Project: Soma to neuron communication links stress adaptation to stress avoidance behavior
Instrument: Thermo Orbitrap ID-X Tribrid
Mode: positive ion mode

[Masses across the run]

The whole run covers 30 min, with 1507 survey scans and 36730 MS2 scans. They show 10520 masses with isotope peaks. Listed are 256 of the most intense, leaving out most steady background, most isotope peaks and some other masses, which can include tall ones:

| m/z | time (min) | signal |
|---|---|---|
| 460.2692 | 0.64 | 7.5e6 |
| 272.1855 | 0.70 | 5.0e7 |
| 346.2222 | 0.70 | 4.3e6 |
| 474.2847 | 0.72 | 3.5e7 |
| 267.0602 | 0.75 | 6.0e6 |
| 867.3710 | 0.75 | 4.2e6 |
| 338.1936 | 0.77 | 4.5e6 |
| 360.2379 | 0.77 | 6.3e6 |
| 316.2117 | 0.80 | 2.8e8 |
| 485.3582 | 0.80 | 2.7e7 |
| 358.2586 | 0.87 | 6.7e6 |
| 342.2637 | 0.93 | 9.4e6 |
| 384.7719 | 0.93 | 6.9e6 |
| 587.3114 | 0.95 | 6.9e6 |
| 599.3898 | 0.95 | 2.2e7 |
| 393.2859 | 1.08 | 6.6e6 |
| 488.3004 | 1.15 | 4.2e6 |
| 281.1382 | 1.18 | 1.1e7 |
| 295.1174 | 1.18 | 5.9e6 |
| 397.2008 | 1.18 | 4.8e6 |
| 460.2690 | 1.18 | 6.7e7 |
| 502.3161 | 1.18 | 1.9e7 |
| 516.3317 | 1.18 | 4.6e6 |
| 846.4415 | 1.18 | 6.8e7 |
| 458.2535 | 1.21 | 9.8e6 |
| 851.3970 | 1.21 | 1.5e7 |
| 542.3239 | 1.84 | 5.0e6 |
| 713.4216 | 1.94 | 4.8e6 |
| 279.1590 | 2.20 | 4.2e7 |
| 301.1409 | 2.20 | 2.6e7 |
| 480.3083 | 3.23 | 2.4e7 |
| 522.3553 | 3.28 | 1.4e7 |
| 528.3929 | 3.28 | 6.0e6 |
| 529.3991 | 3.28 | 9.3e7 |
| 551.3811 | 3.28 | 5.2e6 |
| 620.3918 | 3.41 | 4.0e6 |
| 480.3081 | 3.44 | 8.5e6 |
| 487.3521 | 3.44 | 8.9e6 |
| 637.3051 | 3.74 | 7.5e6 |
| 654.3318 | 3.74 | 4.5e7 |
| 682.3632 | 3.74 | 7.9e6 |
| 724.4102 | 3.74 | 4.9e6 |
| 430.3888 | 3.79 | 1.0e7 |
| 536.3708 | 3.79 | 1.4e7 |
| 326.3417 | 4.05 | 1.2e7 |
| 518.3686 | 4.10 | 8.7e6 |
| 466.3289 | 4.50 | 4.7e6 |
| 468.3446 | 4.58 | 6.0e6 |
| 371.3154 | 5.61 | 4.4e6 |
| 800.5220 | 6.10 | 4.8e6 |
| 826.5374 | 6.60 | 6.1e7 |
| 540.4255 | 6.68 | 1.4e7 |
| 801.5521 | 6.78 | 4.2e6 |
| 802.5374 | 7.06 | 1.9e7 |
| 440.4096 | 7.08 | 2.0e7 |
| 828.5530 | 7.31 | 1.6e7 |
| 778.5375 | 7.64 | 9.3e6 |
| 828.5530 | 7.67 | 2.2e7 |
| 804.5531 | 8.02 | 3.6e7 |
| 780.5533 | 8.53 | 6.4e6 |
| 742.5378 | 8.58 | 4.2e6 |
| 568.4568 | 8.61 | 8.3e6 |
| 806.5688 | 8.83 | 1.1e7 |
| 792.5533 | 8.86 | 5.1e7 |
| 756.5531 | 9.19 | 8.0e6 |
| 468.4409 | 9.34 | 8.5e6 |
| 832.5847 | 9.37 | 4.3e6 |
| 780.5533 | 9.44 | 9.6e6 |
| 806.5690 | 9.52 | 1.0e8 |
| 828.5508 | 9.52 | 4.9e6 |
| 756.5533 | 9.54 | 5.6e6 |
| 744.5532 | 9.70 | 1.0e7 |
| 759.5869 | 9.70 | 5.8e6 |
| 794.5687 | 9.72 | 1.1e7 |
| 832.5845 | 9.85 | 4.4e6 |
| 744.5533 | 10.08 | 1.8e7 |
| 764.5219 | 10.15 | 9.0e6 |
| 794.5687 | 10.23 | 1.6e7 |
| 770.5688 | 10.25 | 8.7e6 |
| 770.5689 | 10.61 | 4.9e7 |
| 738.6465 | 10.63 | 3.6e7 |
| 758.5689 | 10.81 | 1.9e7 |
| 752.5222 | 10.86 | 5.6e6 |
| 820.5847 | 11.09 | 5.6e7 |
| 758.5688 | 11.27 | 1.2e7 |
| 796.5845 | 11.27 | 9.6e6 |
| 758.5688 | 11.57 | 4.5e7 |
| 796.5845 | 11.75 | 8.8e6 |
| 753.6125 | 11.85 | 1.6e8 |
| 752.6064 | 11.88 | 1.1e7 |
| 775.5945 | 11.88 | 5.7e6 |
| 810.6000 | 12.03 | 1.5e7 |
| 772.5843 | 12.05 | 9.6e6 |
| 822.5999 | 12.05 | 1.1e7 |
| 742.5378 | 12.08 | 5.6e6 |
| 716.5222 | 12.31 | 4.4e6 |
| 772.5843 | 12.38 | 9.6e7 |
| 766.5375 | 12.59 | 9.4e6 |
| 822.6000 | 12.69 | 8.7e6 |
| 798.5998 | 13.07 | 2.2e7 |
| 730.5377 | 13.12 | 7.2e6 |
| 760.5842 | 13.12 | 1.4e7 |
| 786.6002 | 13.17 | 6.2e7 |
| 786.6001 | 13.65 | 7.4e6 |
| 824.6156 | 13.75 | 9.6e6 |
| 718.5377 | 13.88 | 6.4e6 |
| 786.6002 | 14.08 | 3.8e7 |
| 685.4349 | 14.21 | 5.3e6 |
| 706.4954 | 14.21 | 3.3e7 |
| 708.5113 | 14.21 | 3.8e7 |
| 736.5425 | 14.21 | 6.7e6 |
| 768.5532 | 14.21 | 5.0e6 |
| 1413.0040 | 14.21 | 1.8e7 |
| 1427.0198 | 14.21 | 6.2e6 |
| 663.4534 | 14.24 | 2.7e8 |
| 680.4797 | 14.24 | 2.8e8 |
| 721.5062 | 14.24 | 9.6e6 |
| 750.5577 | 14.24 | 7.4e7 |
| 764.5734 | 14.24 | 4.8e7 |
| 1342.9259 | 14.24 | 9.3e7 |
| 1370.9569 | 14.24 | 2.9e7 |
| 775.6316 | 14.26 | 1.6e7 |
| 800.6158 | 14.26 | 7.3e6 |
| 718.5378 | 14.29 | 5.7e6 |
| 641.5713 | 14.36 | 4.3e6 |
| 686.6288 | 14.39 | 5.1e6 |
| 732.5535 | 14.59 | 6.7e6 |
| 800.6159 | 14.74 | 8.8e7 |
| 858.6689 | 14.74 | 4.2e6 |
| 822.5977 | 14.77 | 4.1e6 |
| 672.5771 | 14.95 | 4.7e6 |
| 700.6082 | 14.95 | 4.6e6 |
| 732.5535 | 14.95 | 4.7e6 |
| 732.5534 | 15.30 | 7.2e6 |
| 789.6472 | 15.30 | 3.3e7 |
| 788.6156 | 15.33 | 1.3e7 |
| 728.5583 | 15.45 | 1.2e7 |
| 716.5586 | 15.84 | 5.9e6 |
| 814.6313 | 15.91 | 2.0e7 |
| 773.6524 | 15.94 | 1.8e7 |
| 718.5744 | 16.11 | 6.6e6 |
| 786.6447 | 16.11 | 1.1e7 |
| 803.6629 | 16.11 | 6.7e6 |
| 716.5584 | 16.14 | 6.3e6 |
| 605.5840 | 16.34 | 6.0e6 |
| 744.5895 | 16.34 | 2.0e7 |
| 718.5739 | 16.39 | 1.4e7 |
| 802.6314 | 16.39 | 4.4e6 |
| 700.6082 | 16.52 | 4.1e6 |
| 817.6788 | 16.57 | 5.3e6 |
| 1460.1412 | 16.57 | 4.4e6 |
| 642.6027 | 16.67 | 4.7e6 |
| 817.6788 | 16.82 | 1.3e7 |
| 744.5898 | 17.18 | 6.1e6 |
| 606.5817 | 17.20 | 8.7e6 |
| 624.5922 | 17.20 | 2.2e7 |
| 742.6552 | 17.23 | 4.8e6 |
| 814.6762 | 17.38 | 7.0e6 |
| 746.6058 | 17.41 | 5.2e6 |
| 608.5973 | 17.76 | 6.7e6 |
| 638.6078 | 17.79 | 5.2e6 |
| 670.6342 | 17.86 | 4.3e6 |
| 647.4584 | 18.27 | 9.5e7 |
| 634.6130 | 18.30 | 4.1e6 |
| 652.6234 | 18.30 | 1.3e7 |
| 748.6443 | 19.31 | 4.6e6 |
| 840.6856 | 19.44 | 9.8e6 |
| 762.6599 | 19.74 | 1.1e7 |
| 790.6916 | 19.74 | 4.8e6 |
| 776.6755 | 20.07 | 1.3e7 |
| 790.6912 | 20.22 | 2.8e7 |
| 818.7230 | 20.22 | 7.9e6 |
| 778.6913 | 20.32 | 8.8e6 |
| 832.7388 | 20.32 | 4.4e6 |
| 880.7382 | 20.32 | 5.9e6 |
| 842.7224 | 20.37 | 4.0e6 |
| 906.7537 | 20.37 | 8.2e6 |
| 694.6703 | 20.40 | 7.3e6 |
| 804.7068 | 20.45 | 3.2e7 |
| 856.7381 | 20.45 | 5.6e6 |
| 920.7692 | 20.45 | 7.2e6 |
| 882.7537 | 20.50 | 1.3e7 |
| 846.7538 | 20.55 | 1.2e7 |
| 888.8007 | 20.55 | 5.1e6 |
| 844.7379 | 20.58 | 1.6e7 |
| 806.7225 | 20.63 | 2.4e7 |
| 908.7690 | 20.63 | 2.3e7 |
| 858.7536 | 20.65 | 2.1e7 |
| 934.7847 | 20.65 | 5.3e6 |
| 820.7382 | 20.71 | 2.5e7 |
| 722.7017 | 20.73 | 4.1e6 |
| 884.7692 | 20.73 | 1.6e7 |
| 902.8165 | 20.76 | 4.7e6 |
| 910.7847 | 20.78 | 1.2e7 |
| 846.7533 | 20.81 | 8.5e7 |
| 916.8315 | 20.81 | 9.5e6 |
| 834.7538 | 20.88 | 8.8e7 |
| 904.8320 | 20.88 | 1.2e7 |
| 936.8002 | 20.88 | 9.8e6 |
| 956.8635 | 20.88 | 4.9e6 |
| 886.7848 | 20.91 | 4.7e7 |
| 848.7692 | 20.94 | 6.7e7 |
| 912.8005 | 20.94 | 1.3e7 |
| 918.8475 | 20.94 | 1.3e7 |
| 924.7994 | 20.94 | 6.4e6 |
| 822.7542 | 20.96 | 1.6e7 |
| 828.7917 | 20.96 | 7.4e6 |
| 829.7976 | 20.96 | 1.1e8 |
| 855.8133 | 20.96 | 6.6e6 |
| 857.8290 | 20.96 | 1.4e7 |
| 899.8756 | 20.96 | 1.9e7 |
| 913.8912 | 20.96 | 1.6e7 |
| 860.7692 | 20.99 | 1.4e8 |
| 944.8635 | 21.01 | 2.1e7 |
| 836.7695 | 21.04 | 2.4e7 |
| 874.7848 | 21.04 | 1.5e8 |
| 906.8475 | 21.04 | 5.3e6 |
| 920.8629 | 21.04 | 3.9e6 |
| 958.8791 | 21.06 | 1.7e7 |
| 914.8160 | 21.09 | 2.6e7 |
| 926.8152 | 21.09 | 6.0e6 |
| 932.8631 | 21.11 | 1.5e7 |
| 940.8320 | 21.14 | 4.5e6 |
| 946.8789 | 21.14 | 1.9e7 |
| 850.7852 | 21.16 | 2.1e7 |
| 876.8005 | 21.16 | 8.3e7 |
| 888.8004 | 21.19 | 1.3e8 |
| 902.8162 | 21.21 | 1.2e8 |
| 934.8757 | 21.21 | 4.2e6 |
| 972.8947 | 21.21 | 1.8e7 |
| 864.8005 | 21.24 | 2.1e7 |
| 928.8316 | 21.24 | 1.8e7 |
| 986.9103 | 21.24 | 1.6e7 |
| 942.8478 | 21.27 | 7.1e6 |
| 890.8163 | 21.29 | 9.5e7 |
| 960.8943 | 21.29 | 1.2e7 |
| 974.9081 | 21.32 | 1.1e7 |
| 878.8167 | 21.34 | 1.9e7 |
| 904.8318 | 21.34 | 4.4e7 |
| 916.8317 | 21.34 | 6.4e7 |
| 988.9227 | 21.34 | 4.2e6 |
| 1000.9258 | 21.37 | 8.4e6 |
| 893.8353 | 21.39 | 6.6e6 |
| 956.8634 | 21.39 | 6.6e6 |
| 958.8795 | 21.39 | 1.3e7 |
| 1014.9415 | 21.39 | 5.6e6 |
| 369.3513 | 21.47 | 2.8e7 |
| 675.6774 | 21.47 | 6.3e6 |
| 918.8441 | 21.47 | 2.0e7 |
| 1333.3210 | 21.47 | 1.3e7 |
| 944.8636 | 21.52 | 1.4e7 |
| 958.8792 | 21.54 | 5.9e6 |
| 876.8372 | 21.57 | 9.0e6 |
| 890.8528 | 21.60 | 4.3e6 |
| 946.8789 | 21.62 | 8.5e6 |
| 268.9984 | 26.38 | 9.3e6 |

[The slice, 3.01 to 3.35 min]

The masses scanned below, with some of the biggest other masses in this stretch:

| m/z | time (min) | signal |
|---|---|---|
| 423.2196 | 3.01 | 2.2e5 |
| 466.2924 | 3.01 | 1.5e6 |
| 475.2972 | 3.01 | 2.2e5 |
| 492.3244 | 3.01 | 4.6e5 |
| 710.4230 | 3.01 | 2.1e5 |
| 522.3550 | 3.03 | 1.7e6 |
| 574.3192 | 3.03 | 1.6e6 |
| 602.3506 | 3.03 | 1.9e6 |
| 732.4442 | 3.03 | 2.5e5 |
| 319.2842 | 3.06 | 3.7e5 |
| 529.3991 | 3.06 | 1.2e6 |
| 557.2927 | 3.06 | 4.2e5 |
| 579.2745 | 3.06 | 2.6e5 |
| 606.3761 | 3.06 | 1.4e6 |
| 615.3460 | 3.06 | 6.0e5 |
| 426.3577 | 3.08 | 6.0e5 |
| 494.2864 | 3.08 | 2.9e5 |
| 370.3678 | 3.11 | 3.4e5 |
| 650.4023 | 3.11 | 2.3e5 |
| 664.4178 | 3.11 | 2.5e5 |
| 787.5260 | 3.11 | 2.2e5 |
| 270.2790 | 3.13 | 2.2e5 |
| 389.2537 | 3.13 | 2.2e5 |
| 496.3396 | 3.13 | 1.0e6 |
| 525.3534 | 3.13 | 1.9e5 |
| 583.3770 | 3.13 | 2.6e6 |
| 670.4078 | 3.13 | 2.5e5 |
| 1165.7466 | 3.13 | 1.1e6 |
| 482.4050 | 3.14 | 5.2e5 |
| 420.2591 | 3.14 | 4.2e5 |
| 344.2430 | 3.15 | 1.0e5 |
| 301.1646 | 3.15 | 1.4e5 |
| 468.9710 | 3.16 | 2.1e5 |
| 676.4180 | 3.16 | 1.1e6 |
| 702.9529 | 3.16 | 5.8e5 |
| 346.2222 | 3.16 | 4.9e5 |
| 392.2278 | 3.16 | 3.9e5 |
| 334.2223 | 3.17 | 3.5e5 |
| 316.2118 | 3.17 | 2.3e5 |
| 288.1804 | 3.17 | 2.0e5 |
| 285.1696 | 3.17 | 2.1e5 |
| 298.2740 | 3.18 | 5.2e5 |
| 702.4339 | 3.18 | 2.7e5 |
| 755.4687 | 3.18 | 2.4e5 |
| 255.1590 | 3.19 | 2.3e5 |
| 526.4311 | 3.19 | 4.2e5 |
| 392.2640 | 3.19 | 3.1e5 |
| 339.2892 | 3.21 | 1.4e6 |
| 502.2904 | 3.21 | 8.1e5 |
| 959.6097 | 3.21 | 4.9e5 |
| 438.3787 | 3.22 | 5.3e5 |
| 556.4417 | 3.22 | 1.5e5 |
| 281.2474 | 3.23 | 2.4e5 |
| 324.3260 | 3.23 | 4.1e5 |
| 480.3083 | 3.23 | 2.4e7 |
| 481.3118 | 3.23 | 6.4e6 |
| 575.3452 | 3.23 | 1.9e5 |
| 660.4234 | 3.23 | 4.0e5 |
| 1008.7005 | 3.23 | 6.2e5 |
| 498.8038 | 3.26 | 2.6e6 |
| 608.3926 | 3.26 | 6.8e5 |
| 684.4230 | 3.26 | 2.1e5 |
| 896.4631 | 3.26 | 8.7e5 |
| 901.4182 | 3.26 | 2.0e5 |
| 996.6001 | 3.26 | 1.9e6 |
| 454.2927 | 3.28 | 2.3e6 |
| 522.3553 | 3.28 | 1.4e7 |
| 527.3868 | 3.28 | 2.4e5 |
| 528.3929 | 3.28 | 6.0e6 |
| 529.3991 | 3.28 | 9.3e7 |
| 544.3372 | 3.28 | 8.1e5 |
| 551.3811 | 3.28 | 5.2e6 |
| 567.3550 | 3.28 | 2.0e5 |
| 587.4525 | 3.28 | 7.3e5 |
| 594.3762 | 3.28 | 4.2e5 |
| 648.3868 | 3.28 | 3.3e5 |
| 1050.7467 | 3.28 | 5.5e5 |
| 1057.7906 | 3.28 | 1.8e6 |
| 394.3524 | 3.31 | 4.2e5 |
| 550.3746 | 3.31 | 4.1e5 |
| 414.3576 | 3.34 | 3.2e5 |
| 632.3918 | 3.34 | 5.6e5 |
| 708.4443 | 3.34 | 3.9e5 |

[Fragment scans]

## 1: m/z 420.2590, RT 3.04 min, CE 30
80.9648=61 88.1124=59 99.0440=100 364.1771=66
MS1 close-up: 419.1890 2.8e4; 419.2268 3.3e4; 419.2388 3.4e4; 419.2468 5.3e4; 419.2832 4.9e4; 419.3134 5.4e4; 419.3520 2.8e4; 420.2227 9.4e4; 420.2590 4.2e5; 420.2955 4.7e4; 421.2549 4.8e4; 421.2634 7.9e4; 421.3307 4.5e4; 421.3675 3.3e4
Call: Best ion formula, uncertain: C20H38NO8+. A better scan would help confirm this.

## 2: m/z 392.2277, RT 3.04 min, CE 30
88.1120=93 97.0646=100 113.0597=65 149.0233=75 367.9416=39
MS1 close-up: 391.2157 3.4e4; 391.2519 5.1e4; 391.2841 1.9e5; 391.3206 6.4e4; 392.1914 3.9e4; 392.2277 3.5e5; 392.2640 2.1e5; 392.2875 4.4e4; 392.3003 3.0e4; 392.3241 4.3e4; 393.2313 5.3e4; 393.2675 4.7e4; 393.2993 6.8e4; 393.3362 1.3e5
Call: Best ion formula, uncertain: C18H34NO8+. A better scan would help confirm this. The spectrum may be mixed.

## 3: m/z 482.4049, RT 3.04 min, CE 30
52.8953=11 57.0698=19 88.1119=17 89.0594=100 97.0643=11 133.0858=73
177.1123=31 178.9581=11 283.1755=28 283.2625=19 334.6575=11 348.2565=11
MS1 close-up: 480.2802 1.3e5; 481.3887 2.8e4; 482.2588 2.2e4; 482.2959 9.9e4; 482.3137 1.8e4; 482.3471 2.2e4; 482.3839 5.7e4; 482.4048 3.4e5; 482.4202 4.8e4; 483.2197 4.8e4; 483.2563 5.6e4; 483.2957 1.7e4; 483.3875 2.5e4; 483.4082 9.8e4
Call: C25H56NO7+; most likely C25H52O7 as [M+NH4]+. No structure assigned. Likely class: Organooxygen compounds.
Structure candidates for C25H52O7 [M+NH4]+, most likely first:
  CCCCCCCCCCCCCOCCOCCOCCOCCOCCOCCO, p=0.28
  CCCCCCCCCCCC(C)OCCOCCOCCOCCOCCOCCO (in silico), p=0.06
  something else, p=0.66

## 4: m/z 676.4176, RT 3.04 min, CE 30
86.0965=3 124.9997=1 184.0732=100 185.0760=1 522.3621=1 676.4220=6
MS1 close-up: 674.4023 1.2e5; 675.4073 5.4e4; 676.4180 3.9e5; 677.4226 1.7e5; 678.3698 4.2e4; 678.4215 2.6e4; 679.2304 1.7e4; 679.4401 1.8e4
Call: Probably PC 26:3;O2, C34H62NO10P, as [M+H]+.

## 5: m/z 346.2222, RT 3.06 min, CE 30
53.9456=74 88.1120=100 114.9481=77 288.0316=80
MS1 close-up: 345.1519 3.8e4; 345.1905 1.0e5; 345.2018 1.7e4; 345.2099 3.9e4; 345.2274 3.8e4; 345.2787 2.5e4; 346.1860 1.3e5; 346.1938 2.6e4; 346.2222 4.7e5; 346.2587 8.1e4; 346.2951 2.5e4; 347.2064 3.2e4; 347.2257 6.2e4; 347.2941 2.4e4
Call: Best ion formula, uncertain: C17H32NO6+. A better scan would help confirm this. Some main peaks are unassigned, so the spectrum may be mixed.

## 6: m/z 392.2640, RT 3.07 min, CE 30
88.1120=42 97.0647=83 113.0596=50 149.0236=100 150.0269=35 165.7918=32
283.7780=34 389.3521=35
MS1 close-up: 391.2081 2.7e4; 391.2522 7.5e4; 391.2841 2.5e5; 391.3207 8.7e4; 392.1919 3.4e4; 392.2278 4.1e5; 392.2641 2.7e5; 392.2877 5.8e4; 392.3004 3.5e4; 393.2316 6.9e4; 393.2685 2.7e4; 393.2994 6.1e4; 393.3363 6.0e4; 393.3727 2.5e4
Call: Best ion formula, uncertain: C19H38NO7+. The spectrum may be mixed.

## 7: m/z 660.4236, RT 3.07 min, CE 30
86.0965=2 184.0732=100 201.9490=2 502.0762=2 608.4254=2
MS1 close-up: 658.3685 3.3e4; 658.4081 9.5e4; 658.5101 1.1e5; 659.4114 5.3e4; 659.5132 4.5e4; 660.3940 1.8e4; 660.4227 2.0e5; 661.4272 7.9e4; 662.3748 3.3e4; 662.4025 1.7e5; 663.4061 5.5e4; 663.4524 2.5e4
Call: A weak lead: PS 28:1, C34H64NO10P, [M+H-H2O]+. A better scan would help confirm this.

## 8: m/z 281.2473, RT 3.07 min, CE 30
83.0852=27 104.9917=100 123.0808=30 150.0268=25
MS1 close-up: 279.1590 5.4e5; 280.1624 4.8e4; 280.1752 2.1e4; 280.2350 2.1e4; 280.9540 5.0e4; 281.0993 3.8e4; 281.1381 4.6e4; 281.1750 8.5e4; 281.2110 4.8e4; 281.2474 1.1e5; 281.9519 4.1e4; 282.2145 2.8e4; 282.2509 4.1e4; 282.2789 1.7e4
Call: Best ion formula, uncertain: C18H33O2+. A better scan would help confirm this. Some main peaks are unassigned, so the spectrum may be mixed. The spectrum may be mixed.

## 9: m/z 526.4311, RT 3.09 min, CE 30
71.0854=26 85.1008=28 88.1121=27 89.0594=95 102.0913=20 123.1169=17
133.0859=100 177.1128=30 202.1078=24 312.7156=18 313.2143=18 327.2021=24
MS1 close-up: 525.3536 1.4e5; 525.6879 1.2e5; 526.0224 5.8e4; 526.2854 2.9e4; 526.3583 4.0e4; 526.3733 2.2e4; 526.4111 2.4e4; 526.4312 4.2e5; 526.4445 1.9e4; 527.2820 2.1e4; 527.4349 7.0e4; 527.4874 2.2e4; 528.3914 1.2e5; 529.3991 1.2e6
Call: The ion is C27H60NO8+.

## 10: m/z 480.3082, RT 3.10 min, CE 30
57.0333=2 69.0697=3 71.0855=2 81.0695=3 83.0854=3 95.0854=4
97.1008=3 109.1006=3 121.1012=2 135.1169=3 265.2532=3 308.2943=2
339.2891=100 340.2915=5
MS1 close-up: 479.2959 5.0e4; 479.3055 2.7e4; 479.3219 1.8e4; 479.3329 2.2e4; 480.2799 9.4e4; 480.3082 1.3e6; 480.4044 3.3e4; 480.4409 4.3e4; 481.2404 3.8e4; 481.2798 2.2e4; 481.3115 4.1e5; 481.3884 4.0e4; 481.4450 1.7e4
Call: Level 3: LPE 18:1 | C23H46NO7P | [M+H]+. Double-bond position and branching are not determined.

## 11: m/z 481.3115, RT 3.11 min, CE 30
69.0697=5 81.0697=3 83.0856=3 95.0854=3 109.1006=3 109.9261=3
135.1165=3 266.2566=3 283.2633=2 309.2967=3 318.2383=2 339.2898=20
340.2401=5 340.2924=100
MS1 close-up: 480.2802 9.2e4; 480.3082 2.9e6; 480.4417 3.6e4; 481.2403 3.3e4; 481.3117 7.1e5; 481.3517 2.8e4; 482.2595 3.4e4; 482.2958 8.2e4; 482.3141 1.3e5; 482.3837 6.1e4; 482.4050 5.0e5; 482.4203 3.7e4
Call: The ion is C23H47NO7P+. The selected precursor is its M+1 isotope peak.

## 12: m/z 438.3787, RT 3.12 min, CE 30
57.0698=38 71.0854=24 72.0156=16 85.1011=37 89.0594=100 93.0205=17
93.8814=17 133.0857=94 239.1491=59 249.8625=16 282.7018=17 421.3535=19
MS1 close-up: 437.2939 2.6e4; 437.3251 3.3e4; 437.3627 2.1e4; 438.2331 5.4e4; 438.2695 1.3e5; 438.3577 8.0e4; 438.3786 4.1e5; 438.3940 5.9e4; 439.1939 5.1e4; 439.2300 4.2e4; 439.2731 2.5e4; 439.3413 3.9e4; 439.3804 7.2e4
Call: Tentatively 2-[2-[2-[2-(2-tridecoxyethoxy)ethoxy]ethoxy]ethoxy]ethanol, CCCCCCCCCCCCCOCCOCCOCCOCCOCCO or a related isomer (C23H48O6, [M+NH4]+). Likely class: Organooxygen compounds.
Structure candidates for C23H48O6 [M+NH4]+, most likely first:
  2-[2-[2-[2-(2-tridecoxyethoxy)ethoxy]ethoxy]ethoxy]ethanol, CCCCCCCCCCCCCOCCOCCOCCOCCOCCO, p=0.44
  something else, p=0.56

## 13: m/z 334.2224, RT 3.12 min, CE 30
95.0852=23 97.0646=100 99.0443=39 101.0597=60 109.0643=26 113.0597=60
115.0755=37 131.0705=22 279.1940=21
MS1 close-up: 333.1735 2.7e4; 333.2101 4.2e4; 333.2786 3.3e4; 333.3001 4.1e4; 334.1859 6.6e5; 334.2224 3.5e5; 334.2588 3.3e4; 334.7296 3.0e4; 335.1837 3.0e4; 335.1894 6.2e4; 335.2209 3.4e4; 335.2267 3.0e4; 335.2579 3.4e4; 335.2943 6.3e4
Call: The ion is C16H32NO6+.

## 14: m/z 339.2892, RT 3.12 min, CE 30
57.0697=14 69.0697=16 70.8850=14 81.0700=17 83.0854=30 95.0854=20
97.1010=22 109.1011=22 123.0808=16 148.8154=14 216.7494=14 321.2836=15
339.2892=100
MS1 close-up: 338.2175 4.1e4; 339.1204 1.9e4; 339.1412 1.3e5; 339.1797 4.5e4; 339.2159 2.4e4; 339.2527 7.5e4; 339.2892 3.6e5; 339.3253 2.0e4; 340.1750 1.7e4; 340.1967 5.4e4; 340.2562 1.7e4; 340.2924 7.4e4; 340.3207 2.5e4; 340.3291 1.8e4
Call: Elutes with scan 10, whose fragments include this mass, so it may be a piece formed before the scan. Without that clue: The ion is C21H39O3+.

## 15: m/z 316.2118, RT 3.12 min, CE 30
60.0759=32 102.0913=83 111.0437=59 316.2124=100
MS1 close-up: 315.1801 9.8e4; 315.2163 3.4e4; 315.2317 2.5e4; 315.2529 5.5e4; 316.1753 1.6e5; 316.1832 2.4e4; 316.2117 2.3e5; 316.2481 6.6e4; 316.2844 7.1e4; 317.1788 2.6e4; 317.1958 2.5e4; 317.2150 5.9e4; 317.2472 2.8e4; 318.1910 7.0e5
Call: Best ion formula, uncertain: C16H30NO5+. The spectrum may be mixed.

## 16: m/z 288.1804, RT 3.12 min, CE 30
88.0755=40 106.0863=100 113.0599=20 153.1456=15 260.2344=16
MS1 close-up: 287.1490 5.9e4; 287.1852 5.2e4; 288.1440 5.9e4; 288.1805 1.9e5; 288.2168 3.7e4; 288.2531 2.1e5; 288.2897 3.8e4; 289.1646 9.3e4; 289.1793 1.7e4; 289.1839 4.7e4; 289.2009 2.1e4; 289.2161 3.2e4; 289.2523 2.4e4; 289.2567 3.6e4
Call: The ion is C14H26NO5+.

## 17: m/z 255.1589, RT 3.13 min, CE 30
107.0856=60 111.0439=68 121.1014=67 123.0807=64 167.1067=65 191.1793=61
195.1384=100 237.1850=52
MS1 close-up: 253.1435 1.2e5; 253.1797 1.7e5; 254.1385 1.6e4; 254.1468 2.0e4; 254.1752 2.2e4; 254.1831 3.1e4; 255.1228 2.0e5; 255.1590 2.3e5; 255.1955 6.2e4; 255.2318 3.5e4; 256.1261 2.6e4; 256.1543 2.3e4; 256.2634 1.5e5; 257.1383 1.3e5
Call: Best ion formula, uncertain: C14H23O4+. The spectrum may be mixed.
Structure candidates for C14H22O4 [M+H]+, most likely first:
  CCOC(=O)C(C)(C#CC(C)C)CCC(=O)OC, p=0.10
  CCOC1CC2C(=O)CC(C)(C)CC12OC(C)=O, p=0.08
  CCOC(=O)C1CCC(OC(C)=O)C(CC)=C1C, p=0.04
  ethyl 7-acetyloxy-1,4-dimethylcyclohept-3-ene-1-carboxylate, CCOC(=O)C1(C)CC=C(C)CCC1OC(C)=O, p=0.04
  something else, p=0.74

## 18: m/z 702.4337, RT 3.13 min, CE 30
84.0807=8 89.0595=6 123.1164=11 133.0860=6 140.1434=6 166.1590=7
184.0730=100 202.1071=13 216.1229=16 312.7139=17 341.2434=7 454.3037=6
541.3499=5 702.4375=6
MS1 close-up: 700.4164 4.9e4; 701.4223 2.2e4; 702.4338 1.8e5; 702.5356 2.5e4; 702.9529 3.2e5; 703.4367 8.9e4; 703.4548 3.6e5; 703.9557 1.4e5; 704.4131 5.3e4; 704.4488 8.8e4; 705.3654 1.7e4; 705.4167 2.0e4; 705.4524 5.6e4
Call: Best ion formula, uncertain: C36H65NO10P+. The spectrum may be mixed.

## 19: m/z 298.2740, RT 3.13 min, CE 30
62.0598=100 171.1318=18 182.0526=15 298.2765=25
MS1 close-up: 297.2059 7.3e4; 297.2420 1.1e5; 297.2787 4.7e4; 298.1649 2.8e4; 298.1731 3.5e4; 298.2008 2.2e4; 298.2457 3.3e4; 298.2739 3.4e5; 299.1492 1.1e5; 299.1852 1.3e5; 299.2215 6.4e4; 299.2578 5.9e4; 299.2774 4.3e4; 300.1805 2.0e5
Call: The ion is C18H36NO2+.

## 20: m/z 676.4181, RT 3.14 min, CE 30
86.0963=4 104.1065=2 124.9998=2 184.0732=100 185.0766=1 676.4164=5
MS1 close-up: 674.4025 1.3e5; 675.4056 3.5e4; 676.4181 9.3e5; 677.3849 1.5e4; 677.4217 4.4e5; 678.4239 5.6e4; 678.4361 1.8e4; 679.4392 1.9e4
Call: Probably PC 26:3;O2, C34H62NO10P, as [M+H]+.

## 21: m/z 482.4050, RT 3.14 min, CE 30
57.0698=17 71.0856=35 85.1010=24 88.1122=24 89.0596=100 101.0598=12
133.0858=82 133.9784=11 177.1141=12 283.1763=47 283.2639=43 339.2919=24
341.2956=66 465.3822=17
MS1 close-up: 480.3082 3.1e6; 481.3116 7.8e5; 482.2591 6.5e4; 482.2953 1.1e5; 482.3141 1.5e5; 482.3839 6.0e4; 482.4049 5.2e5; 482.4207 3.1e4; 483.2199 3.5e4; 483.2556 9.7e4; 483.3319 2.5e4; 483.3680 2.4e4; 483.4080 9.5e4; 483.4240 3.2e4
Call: The ion is C25H56NO7+. Likely class: Organooxygen compounds.

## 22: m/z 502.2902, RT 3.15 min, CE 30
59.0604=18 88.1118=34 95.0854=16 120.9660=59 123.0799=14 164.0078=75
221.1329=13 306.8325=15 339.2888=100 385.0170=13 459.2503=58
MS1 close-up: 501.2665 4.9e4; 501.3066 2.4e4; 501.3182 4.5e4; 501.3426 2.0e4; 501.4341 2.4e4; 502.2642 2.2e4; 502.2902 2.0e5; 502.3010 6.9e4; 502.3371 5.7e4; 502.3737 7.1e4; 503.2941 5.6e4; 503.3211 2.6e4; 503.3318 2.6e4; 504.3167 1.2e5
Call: Appears at about the same time as scan 10, and the two masses fit one molecule, C23H46NO7P, as [M+H]+ there and [M+Na]+ here. The ion is then C23H46NNaO7P+.

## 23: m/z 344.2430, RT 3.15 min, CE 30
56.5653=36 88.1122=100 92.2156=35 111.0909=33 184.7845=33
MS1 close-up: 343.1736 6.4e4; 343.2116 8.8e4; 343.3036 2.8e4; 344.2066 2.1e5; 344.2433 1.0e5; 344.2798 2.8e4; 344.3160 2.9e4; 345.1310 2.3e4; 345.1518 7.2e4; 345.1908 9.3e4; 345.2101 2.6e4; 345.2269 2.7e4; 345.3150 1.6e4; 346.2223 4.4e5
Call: Best ion formula, uncertain: C18H34NO5+. Some main peaks are unassigned, so the spectrum may be mixed. The spectrum may be mixed.

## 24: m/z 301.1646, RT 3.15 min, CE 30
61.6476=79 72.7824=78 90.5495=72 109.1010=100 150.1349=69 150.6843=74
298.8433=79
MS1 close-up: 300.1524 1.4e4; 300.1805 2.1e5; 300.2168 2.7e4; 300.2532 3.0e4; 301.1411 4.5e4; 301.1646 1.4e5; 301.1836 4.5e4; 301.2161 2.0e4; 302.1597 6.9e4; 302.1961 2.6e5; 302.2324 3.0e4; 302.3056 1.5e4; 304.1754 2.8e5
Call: The ion is C15H25O6+. This ion alone may not settle the call. Some main peaks are unassigned, so the spectrum may be mixed.

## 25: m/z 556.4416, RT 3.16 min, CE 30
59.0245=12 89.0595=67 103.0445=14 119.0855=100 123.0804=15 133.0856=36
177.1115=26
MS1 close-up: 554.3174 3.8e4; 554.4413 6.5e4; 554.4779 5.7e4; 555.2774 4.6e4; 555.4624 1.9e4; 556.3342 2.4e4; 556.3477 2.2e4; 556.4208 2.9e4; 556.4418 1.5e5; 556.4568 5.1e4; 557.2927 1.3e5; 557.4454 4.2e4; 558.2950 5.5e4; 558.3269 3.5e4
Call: [M+NH4]+ of C28H58O9; probably Octaethylene glycol monododecyl ether, CCCCCCCCCCCCOCCOCCOCCOCCOCCOCCOCCOCCO or a near isomer.

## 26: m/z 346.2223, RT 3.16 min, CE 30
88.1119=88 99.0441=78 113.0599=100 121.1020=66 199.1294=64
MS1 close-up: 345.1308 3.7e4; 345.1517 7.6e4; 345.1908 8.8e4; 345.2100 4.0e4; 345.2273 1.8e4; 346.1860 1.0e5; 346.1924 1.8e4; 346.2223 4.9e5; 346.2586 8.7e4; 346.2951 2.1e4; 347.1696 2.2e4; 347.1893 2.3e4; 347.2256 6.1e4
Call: Best ion formula, uncertain: C17H32NO6+. A better scan would help confirm this.

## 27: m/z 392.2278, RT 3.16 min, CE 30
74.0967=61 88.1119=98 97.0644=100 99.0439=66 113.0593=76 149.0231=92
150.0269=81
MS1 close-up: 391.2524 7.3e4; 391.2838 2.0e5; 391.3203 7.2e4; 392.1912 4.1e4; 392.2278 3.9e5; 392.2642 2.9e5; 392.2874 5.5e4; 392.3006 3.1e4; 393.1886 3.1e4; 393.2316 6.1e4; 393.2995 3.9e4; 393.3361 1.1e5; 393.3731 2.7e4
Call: Best ion formula, uncertain: C18H34NO8+. The spectrum may be mixed.

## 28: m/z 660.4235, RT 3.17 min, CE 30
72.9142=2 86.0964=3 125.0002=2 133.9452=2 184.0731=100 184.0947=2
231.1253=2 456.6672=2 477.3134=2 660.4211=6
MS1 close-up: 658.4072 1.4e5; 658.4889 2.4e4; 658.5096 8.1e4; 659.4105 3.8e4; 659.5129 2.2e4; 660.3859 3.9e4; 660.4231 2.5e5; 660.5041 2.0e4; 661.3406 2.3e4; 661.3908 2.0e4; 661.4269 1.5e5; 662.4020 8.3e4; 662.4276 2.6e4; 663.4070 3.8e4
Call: A weak lead: PS 28:1, C34H64NO10P, [M+H-H2O]+. A better scan would help confirm this.

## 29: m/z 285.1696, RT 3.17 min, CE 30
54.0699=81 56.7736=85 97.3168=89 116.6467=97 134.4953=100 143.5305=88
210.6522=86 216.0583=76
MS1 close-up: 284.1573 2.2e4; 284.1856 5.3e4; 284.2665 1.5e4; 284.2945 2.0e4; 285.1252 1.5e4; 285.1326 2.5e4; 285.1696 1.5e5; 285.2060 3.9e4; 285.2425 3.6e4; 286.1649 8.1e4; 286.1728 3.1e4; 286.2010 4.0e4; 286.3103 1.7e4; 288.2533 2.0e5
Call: Best ion formula, uncertain: C15H25O5+. This ion alone may not settle the call. Some main peaks are unassigned, so the spectrum may be mixed.

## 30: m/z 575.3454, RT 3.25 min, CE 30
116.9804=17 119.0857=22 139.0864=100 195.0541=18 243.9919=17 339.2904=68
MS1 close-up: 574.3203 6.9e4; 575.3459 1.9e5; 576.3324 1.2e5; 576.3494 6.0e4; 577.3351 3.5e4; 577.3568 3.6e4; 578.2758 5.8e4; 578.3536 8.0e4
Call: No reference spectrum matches. No confident formula. Fragments with one fitting formula: 139.0864 C7H11N2O+, 119.0857 C9H11+.

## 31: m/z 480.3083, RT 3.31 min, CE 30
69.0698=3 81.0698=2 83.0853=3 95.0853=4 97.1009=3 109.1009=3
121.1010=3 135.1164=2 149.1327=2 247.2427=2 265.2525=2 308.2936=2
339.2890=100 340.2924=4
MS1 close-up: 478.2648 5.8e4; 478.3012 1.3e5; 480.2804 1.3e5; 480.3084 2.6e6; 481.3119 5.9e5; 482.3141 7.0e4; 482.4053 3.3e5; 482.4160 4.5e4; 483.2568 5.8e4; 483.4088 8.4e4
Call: Level 3: LPE 18:1 | C23H46NO7P | [M+H]+.

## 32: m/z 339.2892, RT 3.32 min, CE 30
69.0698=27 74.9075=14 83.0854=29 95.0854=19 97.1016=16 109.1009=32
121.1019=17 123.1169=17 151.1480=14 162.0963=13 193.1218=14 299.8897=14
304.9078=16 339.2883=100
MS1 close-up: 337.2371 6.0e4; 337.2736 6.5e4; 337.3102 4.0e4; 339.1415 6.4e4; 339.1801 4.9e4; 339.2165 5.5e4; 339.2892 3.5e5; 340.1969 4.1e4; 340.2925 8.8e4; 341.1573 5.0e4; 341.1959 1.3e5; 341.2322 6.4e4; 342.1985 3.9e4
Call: This mass peaks at the same time as that of scan 10, which has this ion among its fragments, so it may be a piece broken off in the ion source. Going by this scan only: The ion is C21H39O3+. Possibly formed in the source.

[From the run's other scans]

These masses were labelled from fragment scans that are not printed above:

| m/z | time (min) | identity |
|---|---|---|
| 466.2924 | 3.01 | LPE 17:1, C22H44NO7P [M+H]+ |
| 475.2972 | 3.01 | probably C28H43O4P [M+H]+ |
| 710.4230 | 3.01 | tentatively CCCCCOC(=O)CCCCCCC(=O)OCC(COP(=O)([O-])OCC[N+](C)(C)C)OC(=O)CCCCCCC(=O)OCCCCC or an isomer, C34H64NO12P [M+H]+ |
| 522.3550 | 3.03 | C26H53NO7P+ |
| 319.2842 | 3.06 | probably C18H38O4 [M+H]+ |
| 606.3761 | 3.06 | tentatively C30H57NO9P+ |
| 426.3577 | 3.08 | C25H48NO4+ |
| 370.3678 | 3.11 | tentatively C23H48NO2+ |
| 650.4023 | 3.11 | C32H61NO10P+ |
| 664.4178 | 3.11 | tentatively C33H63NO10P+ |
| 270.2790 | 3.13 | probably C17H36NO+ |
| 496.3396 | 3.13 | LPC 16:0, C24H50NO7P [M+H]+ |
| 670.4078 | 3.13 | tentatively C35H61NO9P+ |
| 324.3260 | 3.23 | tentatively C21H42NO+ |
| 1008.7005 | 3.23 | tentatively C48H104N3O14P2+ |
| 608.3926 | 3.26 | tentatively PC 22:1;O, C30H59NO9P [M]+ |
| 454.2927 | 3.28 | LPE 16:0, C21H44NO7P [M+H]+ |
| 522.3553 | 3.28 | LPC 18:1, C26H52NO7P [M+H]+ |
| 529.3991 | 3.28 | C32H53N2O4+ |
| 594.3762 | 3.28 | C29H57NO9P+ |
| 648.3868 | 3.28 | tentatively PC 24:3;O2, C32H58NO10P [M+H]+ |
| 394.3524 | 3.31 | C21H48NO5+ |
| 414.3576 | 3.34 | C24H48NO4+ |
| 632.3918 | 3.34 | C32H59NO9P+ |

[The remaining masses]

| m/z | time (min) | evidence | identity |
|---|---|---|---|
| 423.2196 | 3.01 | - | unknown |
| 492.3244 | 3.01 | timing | probably [M+NH4]+ of the molecule that gives 475.2972 (C28H43O4P) |
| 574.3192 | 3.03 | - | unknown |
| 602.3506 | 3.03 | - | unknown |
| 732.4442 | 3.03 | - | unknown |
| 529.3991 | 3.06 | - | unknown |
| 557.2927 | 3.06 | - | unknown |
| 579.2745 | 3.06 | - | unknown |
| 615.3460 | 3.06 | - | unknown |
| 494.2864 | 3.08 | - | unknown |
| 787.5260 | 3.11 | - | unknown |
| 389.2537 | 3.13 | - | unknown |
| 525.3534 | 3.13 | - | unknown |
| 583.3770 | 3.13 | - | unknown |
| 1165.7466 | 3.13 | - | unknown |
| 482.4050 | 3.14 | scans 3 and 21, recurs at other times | probably C25H52O7 [M+NH4]+ (perhaps background, or a peak's tail) |
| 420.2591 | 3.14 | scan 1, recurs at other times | tentatively C20H38NO8+ (perhaps background, or a peak's tail) |
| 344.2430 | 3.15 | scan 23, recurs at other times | tentatively C18H34NO5+ (the spectrum may be mixed) (perhaps background, or a peak's tail) |
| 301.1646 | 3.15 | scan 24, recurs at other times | probably C15H25O6+ (the spectrum may be mixed) (perhaps background, or a peak's tail) |
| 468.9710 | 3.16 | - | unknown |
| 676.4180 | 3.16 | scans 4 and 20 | likely PC 26:3;O2, C34H62NO10P [M+H]+ |
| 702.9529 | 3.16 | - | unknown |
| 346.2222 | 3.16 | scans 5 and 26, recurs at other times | tentatively C17H32NO6+ (the spectrum may be mixed) (perhaps background, or a peak's tail) |
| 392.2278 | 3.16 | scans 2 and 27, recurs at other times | tentatively C18H34NO8+ (the spectrum may be mixed) (perhaps background, or a peak's tail) |
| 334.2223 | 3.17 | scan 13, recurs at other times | C16H32NO6+ (perhaps background, or a peak's tail) |
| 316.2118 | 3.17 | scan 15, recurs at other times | tentatively C16H30NO5+ (the spectrum may be mixed) (perhaps background, or a peak's tail) |
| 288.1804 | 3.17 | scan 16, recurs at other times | C14H26NO5+ (perhaps background, or a peak's tail) |
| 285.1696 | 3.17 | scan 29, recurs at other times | tentatively C15H25O5+ (the spectrum may be mixed) (perhaps background, or a peak's tail) |
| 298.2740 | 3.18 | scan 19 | C18H36NO2+ |
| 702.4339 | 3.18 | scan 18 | tentatively C36H65NO10P+ (the spectrum may be mixed) |
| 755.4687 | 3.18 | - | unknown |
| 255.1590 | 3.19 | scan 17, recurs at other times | tentatively C14H23O4+ (the spectrum may be mixed) (perhaps background, or a peak's tail) |
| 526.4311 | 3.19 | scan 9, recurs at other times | C27H60NO8+ (perhaps background, or a peak's tail) |
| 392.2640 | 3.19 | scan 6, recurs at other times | tentatively C19H38NO7+ (the spectrum may be mixed) (perhaps background, or a peak's tail) |
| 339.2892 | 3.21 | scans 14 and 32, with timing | C21H39O3+, probably an in-source fragment of the molecule that gives 480.3083 (LPE 18:1) |
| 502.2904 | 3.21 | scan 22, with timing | probably [M+Na]+ of the molecule that gives 480.3083 (LPE 18:1) |
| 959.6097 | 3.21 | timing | probably [2M+H]+ of the molecule that gives 480.3083 (LPE 18:1) |
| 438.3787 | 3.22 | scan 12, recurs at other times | tentatively 2-[2-[2-[2-(2-tridecoxyethoxy)ethoxy]ethoxy]ethoxy]ethanol or an isomer, C23H48O6 [M+NH4]+, usually a lab contaminant (perhaps background, or a peak's tail) |
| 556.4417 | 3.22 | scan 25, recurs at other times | likely Octaethylene glycol monododecyl ether or an isomer, C28H58O9 [M+NH4]+, usually a lab contaminant (perhaps background, or a peak's tail) |
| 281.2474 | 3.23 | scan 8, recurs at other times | tentatively C18H33O2+ (the spectrum may be mixed) (perhaps background, or a peak's tail) |
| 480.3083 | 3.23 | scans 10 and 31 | LPE 18:1, C23H46NO7P [M+H]+ |
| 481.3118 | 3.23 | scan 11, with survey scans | probably an isotope peak of 480.3083 |
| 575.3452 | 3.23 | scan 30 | unknown |
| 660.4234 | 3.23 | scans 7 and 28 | tentatively PS 28:1, C34H64NO10P [M+H-H2O]+ |
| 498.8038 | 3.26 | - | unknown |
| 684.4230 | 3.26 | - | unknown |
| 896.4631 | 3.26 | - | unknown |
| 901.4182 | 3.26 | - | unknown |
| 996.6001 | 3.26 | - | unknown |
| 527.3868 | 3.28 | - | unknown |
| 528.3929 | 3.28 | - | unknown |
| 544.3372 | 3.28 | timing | probably [M+Na]+ of the molecule that gives 522.3553 (LPC 18:1) |
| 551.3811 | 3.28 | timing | probably [M+Na]+ of the molecule that gives 529.3991 (C32H52N2O4) |
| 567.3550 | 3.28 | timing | probably [M+K]+ of the molecule that gives 529.3991 (C32H52N2O4) |
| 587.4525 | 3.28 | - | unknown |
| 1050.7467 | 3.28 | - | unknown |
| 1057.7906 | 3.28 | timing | probably [2M+H]+ of the molecule that gives 529.3991 (C32H52N2O4) |
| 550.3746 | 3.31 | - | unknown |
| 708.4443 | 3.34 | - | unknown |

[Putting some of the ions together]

- At 3.01 min, 2 masses probably come from one molecule, C28H43O4P: 475.2972 [M+H]+ and 492.3244 [M+NH4]+.
- At 3.23 min, 4 masses probably come from one molecule, LPE 18:1 (C23H46NO7P): 480.3083 [M+H]+, 502.2904 [M+Na]+, 959.6097 [2M+H]+ and 339.2892 fragment.
- At 3.28 min, 2 masses probably come from one molecule, LPC 18:1 (C26H52NO7P): 522.3553 [M+H]+ and 544.3372 [M+Na]+.
- At 3.28 min, 4 masses probably come from one molecule, C32H52N2O4: 529.3991 [M+H]+, 551.3811 [M+Na]+, 567.3550 [M+K]+ and 1057.7906 [2M+H]+.